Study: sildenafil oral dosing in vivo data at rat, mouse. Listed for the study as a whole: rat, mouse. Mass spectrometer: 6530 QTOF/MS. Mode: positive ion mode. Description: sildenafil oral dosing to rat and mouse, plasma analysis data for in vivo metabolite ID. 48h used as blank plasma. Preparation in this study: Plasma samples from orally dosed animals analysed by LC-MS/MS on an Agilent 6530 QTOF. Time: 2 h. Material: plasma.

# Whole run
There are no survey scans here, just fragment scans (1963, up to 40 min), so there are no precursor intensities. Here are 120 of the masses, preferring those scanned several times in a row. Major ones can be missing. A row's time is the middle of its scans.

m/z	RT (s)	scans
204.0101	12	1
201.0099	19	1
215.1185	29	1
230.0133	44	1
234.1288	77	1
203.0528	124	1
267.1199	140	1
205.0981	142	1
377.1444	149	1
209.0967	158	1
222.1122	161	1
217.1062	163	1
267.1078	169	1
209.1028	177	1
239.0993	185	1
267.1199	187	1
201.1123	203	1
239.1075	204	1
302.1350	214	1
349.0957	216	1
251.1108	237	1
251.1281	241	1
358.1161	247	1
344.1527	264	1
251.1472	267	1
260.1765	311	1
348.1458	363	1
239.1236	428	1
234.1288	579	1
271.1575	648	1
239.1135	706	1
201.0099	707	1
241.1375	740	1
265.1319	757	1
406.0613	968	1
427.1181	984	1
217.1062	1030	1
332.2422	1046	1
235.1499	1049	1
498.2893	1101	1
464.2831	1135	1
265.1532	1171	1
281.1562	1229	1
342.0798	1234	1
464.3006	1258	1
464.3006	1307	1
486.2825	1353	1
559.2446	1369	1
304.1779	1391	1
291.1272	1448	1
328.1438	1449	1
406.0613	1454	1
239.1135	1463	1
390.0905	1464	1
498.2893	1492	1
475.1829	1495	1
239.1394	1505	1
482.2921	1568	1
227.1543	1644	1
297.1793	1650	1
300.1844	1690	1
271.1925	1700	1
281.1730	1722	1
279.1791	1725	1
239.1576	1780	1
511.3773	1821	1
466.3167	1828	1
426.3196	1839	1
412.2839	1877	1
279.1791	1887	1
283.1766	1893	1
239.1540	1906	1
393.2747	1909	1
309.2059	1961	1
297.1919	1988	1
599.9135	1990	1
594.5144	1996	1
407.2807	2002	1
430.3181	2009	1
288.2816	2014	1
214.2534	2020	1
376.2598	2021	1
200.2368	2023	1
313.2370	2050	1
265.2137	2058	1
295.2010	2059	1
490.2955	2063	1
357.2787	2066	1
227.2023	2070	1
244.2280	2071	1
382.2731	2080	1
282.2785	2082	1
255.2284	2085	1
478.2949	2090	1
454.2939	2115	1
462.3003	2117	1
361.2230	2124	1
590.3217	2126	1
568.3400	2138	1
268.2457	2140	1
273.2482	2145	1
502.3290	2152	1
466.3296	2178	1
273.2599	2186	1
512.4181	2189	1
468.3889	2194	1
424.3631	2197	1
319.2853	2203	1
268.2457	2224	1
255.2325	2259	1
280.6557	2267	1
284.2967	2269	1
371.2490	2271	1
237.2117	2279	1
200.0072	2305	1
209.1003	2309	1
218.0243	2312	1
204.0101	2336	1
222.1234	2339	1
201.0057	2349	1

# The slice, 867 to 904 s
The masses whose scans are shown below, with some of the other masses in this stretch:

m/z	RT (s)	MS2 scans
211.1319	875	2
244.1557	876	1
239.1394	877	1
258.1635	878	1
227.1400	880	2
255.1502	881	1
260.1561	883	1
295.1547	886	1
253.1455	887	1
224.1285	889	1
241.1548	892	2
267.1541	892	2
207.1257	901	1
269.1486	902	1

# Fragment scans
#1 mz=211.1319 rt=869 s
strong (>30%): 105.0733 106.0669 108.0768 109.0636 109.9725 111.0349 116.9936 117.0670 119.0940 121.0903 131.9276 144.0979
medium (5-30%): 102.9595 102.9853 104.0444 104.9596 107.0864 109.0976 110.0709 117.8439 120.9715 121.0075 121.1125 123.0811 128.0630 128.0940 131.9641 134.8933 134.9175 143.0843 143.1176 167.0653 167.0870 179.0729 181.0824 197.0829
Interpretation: Possibly a dimer of the ion at 106.0669. Small ions: 107.0864 C8H11+. No confident formula. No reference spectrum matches.

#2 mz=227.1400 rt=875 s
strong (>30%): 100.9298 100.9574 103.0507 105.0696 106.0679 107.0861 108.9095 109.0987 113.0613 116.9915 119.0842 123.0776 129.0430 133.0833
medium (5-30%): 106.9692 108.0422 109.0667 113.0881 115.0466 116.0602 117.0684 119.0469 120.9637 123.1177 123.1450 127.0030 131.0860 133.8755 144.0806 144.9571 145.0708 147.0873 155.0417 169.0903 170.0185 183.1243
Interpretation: Small ions: 131.0860 C10H11+, 123.1177 C9H15+, 107.0861 C8H11+, 105.0696 C8H9+. No confident formula. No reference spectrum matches.

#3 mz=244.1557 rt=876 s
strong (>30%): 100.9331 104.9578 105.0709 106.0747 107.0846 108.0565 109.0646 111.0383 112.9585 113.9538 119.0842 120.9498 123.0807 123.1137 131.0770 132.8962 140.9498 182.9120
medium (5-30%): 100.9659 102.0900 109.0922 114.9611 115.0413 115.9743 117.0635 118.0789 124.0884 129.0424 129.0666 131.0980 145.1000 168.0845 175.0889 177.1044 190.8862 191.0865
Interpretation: Best ion formula, uncertain: C12H22NO4+. Some main peaks are unassigned, so the spectrum may be mixed.

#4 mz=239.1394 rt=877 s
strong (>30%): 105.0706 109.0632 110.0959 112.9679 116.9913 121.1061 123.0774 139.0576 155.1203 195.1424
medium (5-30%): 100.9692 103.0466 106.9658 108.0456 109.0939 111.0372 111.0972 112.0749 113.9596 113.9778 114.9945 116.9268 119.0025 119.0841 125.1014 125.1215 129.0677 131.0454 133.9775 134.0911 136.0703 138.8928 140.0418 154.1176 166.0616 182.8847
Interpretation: Best ion formula, uncertain: C12H19N2O3+. Some main peaks are unassigned, so the spectrum may be mixed.

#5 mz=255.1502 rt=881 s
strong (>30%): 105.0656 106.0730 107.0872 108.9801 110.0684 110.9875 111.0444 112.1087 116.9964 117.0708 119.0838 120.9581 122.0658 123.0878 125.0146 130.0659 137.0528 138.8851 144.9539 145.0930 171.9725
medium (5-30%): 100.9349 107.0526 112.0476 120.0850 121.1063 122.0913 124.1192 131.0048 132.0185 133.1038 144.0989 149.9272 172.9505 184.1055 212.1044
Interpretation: Small ions: 130.0659 C9H8N+, 117.0708 C9H9+, 105.0656 C3H9N2O2+. Commonly read as 130.0659 (indole methylene), though other structures fit. No confident formula. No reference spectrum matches.

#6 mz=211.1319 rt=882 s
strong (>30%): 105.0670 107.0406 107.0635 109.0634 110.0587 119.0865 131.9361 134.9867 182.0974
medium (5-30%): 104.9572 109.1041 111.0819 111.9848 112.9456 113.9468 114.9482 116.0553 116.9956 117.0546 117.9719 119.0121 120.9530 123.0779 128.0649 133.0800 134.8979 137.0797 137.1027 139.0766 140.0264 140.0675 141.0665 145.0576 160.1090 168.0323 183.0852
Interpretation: Small ions: 117.0546 C5H9O3+. No confident formula. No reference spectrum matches.

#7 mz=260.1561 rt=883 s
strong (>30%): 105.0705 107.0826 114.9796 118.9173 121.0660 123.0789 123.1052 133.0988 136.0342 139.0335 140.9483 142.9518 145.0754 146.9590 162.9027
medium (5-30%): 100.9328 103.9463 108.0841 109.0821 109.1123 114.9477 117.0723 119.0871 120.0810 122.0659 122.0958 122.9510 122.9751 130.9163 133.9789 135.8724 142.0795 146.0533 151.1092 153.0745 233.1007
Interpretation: No confident formula. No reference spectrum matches.

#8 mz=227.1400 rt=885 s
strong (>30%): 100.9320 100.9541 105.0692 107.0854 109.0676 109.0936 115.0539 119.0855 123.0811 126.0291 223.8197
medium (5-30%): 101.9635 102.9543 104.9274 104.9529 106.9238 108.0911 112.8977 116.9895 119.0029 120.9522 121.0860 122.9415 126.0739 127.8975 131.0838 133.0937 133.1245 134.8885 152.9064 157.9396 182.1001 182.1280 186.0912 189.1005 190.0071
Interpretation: Best ion formula, uncertain: C11H19N2O3+. Some main peaks are unassigned, so the spectrum may be mixed.

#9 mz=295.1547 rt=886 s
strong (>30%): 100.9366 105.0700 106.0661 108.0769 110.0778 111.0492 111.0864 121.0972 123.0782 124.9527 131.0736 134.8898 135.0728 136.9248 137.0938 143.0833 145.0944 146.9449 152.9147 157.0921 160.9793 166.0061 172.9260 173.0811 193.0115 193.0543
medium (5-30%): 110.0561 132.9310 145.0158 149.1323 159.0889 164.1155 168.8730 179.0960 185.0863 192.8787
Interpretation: Best ion formula, uncertain: C16H23O5+. This spectrum alone may not be enough to confirm it. Some main peaks are unassigned, so the spectrum may be mixed.

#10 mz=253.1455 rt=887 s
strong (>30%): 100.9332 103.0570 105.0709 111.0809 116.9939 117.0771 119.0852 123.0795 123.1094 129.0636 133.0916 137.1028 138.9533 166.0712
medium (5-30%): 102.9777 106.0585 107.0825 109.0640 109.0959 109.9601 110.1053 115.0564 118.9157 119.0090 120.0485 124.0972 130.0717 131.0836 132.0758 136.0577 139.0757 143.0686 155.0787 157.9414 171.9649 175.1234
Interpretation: Small ions: 119.0852 C9H11+, 111.0809 C7H11O+, 105.0709 C8H9+. No confident formula. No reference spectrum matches.

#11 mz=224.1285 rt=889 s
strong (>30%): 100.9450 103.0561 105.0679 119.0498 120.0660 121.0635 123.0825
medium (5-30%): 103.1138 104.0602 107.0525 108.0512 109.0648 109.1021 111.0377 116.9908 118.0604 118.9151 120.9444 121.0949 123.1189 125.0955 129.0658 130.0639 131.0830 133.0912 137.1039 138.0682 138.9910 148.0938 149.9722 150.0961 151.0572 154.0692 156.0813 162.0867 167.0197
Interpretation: Best ion formula, uncertain: C12H18NO3+. Some main peaks are unassigned, so the spectrum may be mixed.

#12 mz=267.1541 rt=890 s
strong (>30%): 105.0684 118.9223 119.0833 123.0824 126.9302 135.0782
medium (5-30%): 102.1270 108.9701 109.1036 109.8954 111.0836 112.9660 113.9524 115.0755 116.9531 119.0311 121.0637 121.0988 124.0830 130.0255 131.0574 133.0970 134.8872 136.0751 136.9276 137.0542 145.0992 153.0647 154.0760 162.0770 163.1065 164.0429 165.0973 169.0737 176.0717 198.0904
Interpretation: Small ions: 133.0970 C5H13N2O2+, 102.1270 C6H16N+. No confident formula. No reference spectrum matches.

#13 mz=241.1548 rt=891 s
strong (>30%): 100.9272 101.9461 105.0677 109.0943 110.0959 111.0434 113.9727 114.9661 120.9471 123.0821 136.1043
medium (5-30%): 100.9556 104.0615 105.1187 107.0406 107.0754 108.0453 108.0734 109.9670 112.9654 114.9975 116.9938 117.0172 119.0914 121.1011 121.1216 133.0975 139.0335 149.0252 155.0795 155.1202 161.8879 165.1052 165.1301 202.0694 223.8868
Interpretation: Best ion formula, uncertain: C12H21N2O3+. Some main peaks are unassigned, so the spectrum may be mixed.

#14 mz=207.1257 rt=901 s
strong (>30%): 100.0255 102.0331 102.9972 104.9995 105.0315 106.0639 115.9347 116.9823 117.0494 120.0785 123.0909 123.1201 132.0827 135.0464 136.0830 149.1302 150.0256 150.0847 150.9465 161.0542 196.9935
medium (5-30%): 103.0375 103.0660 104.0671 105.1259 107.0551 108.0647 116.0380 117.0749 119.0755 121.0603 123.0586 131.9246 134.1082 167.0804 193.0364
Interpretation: No confident formula. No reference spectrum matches.

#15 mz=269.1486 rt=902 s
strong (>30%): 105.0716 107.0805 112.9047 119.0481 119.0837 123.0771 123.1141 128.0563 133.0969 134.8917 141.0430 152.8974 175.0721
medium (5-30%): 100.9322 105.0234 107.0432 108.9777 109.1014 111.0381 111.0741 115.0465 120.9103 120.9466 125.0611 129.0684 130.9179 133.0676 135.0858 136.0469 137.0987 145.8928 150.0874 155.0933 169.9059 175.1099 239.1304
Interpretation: Small ions: 133.0969 C5H13N2O2+, 109.1014 C8H13+. No confident formula. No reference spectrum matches.

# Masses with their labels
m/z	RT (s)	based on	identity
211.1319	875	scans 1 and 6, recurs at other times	unknown (perhaps background, or a peak's tail)
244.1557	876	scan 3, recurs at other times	tentatively C12H22NO4+ (the spectrum may be mixed) (perhaps background, or a peak's tail)
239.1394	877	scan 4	tentatively C12H19N2O3+ (the spectrum may be mixed)
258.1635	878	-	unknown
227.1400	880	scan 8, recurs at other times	tentatively C11H19N2O3+ (the spectrum may be mixed) (perhaps background, or a peak's tail)
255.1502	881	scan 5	unknown
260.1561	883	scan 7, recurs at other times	unknown (perhaps background, or a peak's tail)
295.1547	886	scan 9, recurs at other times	tentatively C16H23O5+ (the spectrum may be mixed) (perhaps background, or a peak's tail)
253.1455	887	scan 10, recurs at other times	unknown (perhaps background, or a peak's tail)
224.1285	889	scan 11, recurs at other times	tentatively C12H18NO3+ (the spectrum may be mixed) (perhaps background, or a peak's tail)
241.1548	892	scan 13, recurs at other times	tentatively C12H21N2O3+ (the spectrum may be mixed) (perhaps background, or a peak's tail)
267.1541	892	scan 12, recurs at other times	unknown (perhaps background, or a peak's tail)
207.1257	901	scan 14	unknown
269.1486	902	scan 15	unknown